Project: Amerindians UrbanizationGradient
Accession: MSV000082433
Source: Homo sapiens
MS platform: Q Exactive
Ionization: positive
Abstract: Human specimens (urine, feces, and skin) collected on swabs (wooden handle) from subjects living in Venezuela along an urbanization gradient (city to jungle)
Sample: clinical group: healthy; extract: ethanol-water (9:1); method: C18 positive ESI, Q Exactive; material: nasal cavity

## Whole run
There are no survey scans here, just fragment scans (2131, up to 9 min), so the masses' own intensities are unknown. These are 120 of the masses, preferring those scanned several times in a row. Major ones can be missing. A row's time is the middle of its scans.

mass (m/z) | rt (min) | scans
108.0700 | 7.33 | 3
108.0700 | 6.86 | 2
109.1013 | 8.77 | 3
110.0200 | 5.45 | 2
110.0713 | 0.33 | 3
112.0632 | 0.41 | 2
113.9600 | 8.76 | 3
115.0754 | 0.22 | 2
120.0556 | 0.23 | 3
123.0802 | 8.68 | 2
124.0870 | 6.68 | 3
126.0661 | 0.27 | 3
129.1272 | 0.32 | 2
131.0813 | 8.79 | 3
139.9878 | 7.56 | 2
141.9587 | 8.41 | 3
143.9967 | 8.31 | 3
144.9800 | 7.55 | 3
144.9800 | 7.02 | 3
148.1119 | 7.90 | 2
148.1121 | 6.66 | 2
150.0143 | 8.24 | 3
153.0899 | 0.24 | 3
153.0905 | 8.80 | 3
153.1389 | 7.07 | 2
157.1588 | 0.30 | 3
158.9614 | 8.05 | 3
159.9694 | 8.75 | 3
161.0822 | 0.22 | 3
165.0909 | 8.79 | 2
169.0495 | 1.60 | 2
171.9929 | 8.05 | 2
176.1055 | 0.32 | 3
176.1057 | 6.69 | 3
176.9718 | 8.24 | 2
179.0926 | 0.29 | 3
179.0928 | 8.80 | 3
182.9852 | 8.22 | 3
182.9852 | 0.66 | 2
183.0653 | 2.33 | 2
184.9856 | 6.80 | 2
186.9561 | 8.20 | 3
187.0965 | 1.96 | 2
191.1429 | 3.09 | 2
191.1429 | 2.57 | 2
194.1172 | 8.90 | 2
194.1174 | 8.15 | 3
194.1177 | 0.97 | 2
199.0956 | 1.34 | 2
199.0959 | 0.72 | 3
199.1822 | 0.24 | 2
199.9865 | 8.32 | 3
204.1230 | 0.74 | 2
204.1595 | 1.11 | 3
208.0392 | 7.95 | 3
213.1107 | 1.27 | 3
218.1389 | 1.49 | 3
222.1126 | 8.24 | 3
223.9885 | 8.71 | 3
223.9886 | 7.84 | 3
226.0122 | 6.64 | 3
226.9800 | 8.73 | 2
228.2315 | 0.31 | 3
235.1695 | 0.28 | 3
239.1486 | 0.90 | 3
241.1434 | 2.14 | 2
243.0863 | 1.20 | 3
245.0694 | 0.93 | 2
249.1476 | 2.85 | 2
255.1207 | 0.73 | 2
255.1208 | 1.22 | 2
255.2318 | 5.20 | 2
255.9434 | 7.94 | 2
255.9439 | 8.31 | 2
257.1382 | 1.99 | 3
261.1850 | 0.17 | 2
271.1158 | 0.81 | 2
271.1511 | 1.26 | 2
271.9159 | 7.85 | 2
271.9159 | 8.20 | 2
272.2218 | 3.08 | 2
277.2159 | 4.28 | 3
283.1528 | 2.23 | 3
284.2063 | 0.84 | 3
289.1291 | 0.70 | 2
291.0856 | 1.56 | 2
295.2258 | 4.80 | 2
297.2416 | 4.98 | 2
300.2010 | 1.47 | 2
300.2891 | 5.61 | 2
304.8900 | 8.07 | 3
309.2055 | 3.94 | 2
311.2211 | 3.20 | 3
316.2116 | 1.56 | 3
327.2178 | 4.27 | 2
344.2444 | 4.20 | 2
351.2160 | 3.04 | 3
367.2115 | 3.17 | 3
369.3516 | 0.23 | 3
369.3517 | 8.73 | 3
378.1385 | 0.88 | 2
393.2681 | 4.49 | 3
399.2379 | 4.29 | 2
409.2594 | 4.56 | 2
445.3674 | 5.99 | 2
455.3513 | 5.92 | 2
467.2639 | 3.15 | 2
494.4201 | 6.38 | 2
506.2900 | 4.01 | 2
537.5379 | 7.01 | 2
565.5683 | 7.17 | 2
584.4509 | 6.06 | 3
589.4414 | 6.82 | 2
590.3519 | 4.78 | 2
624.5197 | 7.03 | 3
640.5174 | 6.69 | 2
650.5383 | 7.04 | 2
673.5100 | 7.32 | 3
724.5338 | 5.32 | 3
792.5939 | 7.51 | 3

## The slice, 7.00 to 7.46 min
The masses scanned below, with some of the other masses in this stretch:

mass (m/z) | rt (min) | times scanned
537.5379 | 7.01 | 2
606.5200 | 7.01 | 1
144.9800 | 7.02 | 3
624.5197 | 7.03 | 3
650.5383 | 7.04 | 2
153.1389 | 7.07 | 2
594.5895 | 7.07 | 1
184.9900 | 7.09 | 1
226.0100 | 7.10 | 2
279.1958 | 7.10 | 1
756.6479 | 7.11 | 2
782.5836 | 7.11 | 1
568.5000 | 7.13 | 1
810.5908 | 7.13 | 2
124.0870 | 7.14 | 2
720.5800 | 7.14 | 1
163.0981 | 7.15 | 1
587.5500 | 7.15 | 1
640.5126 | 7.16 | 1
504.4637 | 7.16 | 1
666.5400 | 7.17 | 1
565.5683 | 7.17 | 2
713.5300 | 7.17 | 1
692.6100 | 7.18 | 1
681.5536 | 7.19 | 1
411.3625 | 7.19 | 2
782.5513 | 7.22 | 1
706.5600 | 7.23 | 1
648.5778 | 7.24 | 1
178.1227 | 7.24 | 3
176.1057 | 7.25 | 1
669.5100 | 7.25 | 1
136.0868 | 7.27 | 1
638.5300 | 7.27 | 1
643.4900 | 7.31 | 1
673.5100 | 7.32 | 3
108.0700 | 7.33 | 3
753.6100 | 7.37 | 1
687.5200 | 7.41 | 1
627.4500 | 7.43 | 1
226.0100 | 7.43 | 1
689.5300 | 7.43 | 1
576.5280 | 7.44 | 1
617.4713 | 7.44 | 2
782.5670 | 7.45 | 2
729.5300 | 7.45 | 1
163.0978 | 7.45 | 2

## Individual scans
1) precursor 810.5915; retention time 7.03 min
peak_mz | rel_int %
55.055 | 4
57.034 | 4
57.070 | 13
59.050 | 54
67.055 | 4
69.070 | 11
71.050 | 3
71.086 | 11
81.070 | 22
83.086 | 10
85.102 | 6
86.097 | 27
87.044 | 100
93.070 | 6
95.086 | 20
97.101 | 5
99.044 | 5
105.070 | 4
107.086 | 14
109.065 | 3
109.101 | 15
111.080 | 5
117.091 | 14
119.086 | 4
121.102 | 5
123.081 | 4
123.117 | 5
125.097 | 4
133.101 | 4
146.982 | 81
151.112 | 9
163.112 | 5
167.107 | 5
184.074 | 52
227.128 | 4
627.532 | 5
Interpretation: Fragments with one fitting formula: 123.117 C9H15+, 109.101 C8H13+, 107.086 C8H11+, 99.044 C5H7O2+, 95.086 C7H11+, 93.070 C7H9+, 87.044 C4H7O2+, 86.097 C5H12N+, 85.102 C6H13+, 83.086 C6H11+, 81.070 C6H9+, 71.086 C5H11+, 69.070 C5H9+, 59.050 C3H7O+, 57.070 C4H9+.

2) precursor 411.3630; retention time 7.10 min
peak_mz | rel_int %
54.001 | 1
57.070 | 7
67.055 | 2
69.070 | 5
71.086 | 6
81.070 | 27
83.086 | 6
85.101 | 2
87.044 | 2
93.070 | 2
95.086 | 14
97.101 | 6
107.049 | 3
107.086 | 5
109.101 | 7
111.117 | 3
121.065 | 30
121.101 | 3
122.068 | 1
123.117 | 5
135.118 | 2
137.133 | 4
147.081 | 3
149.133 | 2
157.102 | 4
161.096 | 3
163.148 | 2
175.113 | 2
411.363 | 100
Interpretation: Ion formula C29H47O+; adduct and structure open.
Fragment ions:
- 57.070 = C4H9+
- 67.055 = C5H7+
- 69.070 = C5H9+
- 71.086 = C5H11+
- 81.070 = C6H9+
- 83.086 = C6H11+
- 85.101 = C6H13+
- 93.070 = C7H9+
- 95.086 = C7H11+
- 97.101 = C7H13+
- 107.049 = C7H7O+
- 107.086 = C8H11+
- 109.101 = C8H13+
- 111.117 = C8H15+
- 121.065 = C8H9O+
- 123.117 = C9H15+
- 135.118 = C10H15+
- 137.133 = C10H17+
- 147.081 = C10H11O+
- 149.133 = C11H17+
- 157.102 = C12H13+
- 161.096 = C11H13O+
- 163.148 = C12H19+
- 175.113 = C12H15O+
- 411.363 = precursor
Chance of each structure for C29H46O [M+H]+:
- stigmast-1,4-dien-3-one, CCC(CCC(C)C1CCC2C3CCC4=CC(=O)C=CC4(C)C3CCC12C)C(C)C (40%)
- 5DFB5B8A-B23B-476A-A16D-E3081D5A7195, CCC(CCC(C)C1CCC2C3CCC4=CC=CC(=O)C4(C)C3CCC12C)C(C)C (4%)
- other (56%)

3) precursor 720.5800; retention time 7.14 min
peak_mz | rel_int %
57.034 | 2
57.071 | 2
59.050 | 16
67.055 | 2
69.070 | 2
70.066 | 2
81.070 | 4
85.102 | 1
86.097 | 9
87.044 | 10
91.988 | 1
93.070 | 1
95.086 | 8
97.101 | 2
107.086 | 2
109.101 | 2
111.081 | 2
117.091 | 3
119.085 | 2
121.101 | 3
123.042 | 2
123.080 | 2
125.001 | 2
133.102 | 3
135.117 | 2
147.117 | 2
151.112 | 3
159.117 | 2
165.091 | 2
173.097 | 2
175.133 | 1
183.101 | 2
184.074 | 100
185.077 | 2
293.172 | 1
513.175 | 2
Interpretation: Fragments with one fitting formula: 95.086 C7H11+, 87.044 C4H7O2+, 86.097 C5H12N+, 59.050 C3H7O+.

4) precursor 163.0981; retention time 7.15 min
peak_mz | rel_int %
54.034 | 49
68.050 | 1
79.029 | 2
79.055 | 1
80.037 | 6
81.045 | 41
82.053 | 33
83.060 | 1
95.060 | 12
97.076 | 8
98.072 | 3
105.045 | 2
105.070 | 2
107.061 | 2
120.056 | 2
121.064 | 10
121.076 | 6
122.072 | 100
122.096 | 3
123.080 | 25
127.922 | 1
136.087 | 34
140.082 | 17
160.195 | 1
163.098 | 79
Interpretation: Ion formula C8H11N4+; adduct and structure open.
Fragment ions:
- 54.034 = C3H4N+
- 81.045 = C4H5N2+ (C4H6N2 lost)
- 95.060 = C5H7N2+ (C3H4N2 lost)
- 97.076 = C5H9N2+ (C3H2N2 lost)
- 121.064 = C6H7N3+•
- 121.076 = C7H9N2+ (CH2N2 lost)
- 122.072 = C6H8N3+ (C2H3N lost)
- 136.087 = C7H10N3+ (HCN lost)
- 163.098 = precursor

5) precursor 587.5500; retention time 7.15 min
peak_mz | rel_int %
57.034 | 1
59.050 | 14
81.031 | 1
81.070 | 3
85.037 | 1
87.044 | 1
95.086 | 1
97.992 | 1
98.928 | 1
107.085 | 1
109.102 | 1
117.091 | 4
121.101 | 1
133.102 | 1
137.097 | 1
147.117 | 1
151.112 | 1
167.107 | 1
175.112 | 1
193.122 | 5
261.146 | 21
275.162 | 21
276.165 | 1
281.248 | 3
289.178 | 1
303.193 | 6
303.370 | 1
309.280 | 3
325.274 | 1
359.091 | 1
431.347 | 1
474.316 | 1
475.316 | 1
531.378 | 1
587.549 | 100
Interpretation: Tentative composition C36H72N2NaO2+. Another ion of the same compound would help confirm this.

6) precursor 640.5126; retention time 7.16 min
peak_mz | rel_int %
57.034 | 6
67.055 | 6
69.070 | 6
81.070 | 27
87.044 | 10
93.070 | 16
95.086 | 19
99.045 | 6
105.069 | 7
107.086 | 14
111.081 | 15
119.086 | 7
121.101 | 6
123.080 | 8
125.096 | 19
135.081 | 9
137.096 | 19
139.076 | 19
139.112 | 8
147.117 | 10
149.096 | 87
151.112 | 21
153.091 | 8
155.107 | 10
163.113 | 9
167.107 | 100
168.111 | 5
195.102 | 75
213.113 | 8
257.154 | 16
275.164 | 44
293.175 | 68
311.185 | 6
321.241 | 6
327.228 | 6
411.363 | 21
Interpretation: Tentative composition C37H70NO7+. Another ion of the same compound would help confirm this.
Fragment ions:
- 57.034 = C3H5O+
- 67.055 = C5H7+
- 69.070 = C5H9+
- 81.070 = C6H9+
- 87.044 = C4H7O2+
- 93.070 = C7H9+
- 95.086 = C7H11+
- 99.045 = C5H7O2+
- 105.069 = C8H9+
- 107.086 = C8H11+
- 111.081 = C7H11O+
- 119.086 = C9H11+
- 135.081 = C9H11O+
- 137.096 = C9H13O+
- 139.076 = C8H11O2+
- 139.112 = C9H15O+
- 147.117 = C11H15+
- 149.096 = C10H13O+
- 151.112 = C10H15O+
- 153.091 = C9H13O2+
- 155.107 = C9H15O2+
- 163.113 = C11H15O+
- 167.107 = C10H15O2+
- 195.102 = C11H15O3+
- 213.113 = C11H17O4+
- 257.154 = C17H21O2+
- 275.164 = C17H23O3+
- 293.175 = C17H25O4+
- 311.185 = C17H27O5+
- 321.241 = C20H33O3+

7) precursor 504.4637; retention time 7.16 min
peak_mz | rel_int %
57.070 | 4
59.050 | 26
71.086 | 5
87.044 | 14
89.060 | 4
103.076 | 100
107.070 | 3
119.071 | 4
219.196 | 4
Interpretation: Formula candidates: C29H62NO5+, score 0.68. Assuming C29H62NO5+: assigned ions: 119.071 C5H11O3+, 103.076 C5H11O2+, 87.044 C4H7O2+, 71.086 C5H11+, 59.050 C3H7O+, 57.070 C4H9+.

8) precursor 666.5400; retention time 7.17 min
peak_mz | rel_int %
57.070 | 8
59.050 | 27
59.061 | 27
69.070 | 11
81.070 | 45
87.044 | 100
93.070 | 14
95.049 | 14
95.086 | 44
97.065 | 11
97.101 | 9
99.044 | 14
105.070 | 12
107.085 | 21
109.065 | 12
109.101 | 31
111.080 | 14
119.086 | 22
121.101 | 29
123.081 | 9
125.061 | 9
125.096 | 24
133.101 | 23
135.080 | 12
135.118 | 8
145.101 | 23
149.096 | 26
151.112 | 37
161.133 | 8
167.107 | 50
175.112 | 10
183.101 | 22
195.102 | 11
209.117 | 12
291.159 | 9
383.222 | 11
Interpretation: Fragments with one fitting formula: 161.133 C12H17+, 151.112 C10H15O+, 145.101 C11H13+, 135.118 C10H15+, 125.061 C7H9O2+, 119.086 C9H11+, 109.101 C8H13+, 107.085 C8H11+, 105.070 C8H9+, 99.044 C5H7O2+, 97.101 C7H13+, 95.086 C7H11+, 95.049 C6H7O+, 93.070 C7H9+, 87.044 C4H7O2+, 81.070 C6H9+, 69.070 C5H9+, 59.061 C2H7N2+, 59.050 C3H7O+, 57.070 C4H9+.

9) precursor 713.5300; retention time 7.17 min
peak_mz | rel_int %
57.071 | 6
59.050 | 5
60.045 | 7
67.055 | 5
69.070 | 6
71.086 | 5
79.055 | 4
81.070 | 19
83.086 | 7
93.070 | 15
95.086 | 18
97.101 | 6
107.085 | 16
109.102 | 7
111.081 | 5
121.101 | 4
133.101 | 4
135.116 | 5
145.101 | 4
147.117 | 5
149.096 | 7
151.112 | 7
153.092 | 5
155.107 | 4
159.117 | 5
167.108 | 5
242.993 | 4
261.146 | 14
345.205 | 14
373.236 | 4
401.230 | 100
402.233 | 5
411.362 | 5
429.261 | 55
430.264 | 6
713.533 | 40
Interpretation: Fragments with one fitting formula: 159.117 C12H15+, 151.112 C10H15O+, 109.102 C8H13+, 107.085 C8H11+, 97.101 C7H13+, 95.086 C7H11+, 93.070 C7H9+, 83.086 C6H11+, 81.070 C6H9+, 71.086 C5H11+, 69.070 C5H9+, 67.055 C5H7+, 60.045 C2H6NO+, 59.050 C3H7O+, 57.071 C4H9+. Formula candidates: C39H73N2O9+, score 0.18.

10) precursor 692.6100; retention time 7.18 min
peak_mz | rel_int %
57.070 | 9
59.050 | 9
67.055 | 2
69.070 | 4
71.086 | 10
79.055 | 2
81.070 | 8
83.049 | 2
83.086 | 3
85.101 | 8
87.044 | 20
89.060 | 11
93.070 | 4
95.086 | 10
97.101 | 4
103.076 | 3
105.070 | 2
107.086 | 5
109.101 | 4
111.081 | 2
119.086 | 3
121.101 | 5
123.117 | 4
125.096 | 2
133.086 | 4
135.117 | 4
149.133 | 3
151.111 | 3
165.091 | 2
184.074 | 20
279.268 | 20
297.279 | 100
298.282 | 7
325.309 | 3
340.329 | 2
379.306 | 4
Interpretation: Fragments with one fitting formula: 95.086 C7H11+, 89.060 C4H9O2+, 87.044 C4H7O2+, 85.101 C6H13+, 81.070 C6H9+, 71.086 C5H11+, 59.050 C3H7O+, 57.070 C4H9+.

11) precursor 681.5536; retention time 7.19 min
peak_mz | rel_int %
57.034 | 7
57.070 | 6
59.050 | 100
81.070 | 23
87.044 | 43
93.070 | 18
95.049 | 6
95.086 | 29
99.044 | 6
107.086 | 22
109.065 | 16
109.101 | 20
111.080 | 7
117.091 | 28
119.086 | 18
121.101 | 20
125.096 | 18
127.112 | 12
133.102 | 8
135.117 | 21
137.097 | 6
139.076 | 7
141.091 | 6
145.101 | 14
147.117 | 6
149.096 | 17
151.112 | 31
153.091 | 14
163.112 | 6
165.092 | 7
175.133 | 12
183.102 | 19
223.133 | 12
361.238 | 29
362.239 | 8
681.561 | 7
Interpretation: Fragments with one fitting formula: 151.112 C10H15O+, 149.096 C10H13O+, 147.117 C11H15+, 145.101 C11H13+, 137.097 C9H13O+, 135.117 C10H15+, 119.086 C9H11+, 109.101 C8H13+, 109.065 C7H9O+, 107.086 C8H11+, 95.086 C7H11+, 93.070 C7H9+, 87.044 C4H7O2+, 81.070 C6H9+, 59.050 C3H7O+, 57.070 C4H9+, 57.034 C3H5O+.

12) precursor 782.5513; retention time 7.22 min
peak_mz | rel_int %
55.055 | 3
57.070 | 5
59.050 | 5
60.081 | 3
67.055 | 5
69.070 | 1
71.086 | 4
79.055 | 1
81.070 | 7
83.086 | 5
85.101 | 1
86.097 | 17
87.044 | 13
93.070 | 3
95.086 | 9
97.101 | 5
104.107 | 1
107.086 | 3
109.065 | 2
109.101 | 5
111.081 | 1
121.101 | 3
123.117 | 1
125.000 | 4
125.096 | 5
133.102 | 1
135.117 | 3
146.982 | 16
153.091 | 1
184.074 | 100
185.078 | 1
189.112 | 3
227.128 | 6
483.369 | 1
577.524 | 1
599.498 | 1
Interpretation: Fragments with one fitting formula: 109.101 C8H13+, 97.101 C7H13+, 95.086 C7H11+, 87.044 C4H7O2+, 86.097 C5H12N+, 81.070 C6H9+, 67.055 C5H7+.

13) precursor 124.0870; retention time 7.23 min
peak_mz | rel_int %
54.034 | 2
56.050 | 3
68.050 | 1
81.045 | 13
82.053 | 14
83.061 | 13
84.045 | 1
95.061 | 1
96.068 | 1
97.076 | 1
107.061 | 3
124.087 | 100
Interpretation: Ion formula C6H10N3+; adduct and structure open.
Fragment ions:
- 54.034 = C3H4N+ (C3H6N2 lost)
- 56.050 = C3H6N+ (C3H4N2 lost)
- 68.050 = C4H6N+ (C2H4N2 lost)
- 81.045 = C4H5N2+ (C2H5N lost)
- 83.061 = C4H7N2+ (C2H3N lost)
- 95.061 = C5H7N2+ (CH3N lost)
- 97.076 = C5H9N2+ (HCN lost)
- 107.061 = C6H7N2+ (NH3 lost)
- 124.087 = precursor

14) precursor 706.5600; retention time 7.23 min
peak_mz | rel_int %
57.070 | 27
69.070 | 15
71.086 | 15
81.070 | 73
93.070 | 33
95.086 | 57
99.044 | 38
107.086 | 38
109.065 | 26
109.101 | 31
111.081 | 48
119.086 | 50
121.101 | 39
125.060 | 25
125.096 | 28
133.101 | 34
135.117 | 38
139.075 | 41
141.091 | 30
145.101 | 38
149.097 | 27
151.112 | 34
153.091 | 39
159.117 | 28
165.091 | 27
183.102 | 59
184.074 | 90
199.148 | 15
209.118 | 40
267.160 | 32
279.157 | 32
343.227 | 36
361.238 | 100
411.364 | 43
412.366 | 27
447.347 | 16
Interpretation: Fragments with one fitting formula: 159.117 C12H15+, 149.097 C10H13O+, 145.101 C11H13+, 141.091 C8H13O2+, 135.117 C10H15+, 119.086 C9H11+, 111.081 C7H11O+, 109.101 C8H13+, 107.086 C8H11+, 95.086 C7H11+, 93.070 C7H9+, 81.070 C6H9+, 71.086 C5H11+, 69.070 C5H9+, 57.070 C4H9+.

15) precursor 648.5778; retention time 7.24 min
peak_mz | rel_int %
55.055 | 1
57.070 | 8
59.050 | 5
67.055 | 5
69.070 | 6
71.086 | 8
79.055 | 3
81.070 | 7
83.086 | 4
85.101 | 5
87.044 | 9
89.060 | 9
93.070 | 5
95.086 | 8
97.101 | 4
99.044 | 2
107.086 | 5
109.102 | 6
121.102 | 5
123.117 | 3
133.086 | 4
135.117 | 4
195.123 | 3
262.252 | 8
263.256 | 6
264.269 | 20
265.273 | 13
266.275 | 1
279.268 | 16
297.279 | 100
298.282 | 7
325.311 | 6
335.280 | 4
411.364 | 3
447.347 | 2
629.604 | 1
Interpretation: Fragments with one fitting formula: 109.102 C8H13+, 95.086 C7H11+, 89.060 C4H9O2+, 87.044 C4H7O2+, 85.101 C6H13+, 81.070 C6H9+, 71.086 C5H11+, 69.070 C5H9+, 57.070 C4H9+. Formula candidates: C37H78NO7+, score 0.48.

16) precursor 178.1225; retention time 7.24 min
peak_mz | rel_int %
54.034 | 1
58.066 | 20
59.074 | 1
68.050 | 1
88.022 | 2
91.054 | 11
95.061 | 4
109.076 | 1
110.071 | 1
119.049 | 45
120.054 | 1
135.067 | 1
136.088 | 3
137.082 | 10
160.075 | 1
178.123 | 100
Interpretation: Ion formula C11H16NO+; adduct and structure open.
Fragment ions:
- 58.066 = C3H8N+
- 91.054 = C7H7+ (C4H9NO lost)
- 119.049 = C8H7O+ (C3H9N lost)
- 178.123 = precursor
Chance of each structure for C11H16NO [M]+:
- trimethyl(phenacyl)azanium, C[N+](C)(C)CC(=O)c1ccccc1 (45%)
- (4-formylphenyl)methyl-trimethylazanium, C[N+](C)(C)Cc1ccc(C=O)cc1 (7%)
- trimethyl-(2-oxo-1-phenylethyl)azanium, C[N+](C)(C)C(C=O)c1ccccc1 (4%)
- other (44%)

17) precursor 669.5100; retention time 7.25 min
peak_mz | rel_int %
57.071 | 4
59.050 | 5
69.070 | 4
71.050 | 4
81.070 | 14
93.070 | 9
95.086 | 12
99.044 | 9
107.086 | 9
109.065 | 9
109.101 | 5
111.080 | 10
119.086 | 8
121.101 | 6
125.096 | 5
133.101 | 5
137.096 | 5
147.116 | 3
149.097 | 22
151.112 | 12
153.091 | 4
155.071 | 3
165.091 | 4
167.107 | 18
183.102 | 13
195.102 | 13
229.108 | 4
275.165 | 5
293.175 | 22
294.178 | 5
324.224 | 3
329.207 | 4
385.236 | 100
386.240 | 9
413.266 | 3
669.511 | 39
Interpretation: Formula candidates: C42H69O6+, score 0.73. Top candidate: [M+H]+ of C42H68O6. Assuming C42H69O6+: assigned product ions: 385.236 C24H33O4+, 293.175 C17H25O4+, 275.165 C17H23O3+, 229.108 C11H17O5+, 195.102 C11H15O3+, 183.102 C10H15O3+, 167.107 C10H15O2+, 165.091 C10H13O2+, 151.112 C10H15O+, 149.097 C10H13O+, 137.096 C9H13O+, 119.086 C9H11+, 111.080 C7H11O+, 109.101 C8H13+, 109.065 C7H9O+, 107.086 C8H11+, 99.044 C5H7O2+, 95.086 C7H11+, 93.070 C7H9+, 81.070 C6H9+, 59.050 C3H7O+, 57.071 C4H9+.

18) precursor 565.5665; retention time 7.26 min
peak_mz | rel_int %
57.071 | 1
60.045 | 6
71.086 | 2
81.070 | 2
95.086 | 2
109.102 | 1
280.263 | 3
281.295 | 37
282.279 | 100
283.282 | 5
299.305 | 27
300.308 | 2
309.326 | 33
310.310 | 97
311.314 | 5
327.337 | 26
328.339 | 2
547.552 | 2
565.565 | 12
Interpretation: [M+H]+ of C36H72N2O2; probably N-[2-(hexadecanoylamino)ethyl]octadecanamide, CCCCCCCCCCCCCCCCCC(=O)NCCNC(=O)CCCCCCCCCCCCCCC or a near isomer. Class: Fatty Acyls.
Fragment ions:
- 60.045 = C2H6NO+
- 281.295 = C18H37N2+
- 282.279 = C18H36NO+
- 299.305 = C18H39N2O+
- 309.326 = C20H41N2+
- 310.310 = C20H40NO+
- 327.337 = C20H43N2O+
- 565.565 = precursor

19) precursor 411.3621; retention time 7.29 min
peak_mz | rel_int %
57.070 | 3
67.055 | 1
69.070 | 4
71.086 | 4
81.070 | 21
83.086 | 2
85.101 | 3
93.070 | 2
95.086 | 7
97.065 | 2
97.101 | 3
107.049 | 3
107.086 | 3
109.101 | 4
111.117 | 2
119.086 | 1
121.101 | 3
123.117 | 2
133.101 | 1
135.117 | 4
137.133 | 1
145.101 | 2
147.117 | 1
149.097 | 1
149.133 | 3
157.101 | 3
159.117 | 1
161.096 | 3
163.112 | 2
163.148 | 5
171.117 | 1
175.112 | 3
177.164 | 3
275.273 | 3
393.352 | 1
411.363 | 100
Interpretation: Ion formula C29H47O+; adduct and structure open. Class: Steroids and steroid derivatives.
Fragment ions:
- 57.070 = C4H9+
- 67.055 = C5H7+
- 69.070 = C5H9+
- 71.086 = C5H11+
- 81.070 = C6H9+
- 83.086 = C6H11+
- 85.101 = C6H13+
- 93.070 = C7H9+
- 95.086 = C7H11+
- 97.065 = C6H9O+
- 97.101 = C7H13+
- 107.049 = C7H7O+
- 107.086 = C8H11+
- 109.101 = C8H13+
- 111.117 = C8H15+
- 119.086 = C9H11+
- 123.117 = C9H15+
- 135.117 = C10H15+
- 137.133 = C10H17+
- 145.101 = C11H13+
- 147.117 = C11H15+
- 149.097 = C10H13O+
- 149.133 = C11H17+
- 157.101 = C12H13+
- 159.117 = C12H15+
- 161.096 = C11H13O+
- 163.112 = C11H15O+
- 163.148 = C12H19+
- 171.117 = C13H15+
- 175.112 = C12H15O+
- 177.164 = C13H21+
- 275.273 = C20H35+
- 393.352 = C29H45+ (H2O lost)
- 411.363 = precursor

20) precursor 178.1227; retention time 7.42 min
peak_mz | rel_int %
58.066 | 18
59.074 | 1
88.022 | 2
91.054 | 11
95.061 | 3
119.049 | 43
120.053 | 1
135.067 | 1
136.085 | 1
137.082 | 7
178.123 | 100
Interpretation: Ion formula C11H16NO+; adduct and structure open. Class: Benzene and substituted derivatives.
Fragment ions:
- 58.066 = C3H8N+
- 91.054 = C7H7+ (C4H9NO lost)
- 119.049 = C8H7O+ (C3H9N lost)
- 178.123 = precursor
Chance of each structure for C11H16NO [M]+:
- (3-formylphenyl)methyl-trimethylazanium, C[N+](C)(C)Cc1cccc(C=O)c1 (18%)
- (2-formylphenyl)methyl-trimethylazanium, C[N+](C)(C)Cc1ccccc1C=O (18%)
- trimethyl(phenacyl)azanium, C[N+](C)(C)CC(=O)c1ccccc1 (16%)
- (4-formylphenyl)methyl-trimethylazanium, C[N+](C)(C)Cc1ccc(C=O)cc1 (4%)
- other (44%)

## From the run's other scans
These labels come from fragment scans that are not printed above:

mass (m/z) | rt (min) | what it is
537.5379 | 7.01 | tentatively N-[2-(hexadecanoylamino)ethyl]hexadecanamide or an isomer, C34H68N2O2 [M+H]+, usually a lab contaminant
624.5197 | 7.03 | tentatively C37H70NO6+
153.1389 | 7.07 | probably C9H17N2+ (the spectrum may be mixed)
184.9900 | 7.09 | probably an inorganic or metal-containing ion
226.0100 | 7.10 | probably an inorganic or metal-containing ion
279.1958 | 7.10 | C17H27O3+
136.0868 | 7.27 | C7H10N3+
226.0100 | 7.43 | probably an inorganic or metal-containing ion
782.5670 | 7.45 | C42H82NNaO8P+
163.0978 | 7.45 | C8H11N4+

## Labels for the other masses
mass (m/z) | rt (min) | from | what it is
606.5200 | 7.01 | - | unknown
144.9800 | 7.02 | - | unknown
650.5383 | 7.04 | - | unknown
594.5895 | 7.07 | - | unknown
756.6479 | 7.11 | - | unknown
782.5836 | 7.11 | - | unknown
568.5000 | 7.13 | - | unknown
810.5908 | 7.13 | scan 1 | unknown
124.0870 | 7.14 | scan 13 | C6H10N3+
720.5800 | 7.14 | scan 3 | unknown
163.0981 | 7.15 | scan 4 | C8H11N4+
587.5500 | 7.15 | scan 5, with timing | probably [M+Na]+ of the molecule that gives 565.5683 (likely N-[2-(hexadecanoylamino)ethyl]octadecanamide or an isomer), usually a lab contaminant
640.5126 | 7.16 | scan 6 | tentatively C37H70NO7+
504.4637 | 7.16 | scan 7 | unknown
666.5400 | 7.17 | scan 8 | unknown
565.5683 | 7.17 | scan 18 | likely N-[2-(hexadecanoylamino)ethyl]octadecanamide or an isomer, C36H72N2O2 [M+H]+, usually a lab contaminant
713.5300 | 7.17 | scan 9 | unknown
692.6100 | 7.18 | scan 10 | unknown
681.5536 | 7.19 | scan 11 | unknown
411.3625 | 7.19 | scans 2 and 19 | C29H47O+
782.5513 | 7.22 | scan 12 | unknown
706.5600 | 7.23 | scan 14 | unknown
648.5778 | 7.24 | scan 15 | unknown
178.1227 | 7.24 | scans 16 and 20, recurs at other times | C11H16NO+ (perhaps background, or a peak's tail)
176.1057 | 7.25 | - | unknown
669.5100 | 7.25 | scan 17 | unknown
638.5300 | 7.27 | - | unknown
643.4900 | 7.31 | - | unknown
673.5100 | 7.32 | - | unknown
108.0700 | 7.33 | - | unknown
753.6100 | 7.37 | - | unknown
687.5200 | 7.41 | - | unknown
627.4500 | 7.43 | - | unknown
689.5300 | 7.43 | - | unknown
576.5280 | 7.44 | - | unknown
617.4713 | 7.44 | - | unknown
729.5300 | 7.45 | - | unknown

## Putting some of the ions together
- At 7.17 min, 2 masses probably come from one molecule, likely N-[2-(hexadecanoylamino)ethyl]octadecanamide or an isomer (C36H72N2O2), usually a lab contaminant: 565.5683 [M+H]+ and 587.5500 [M+Na]+.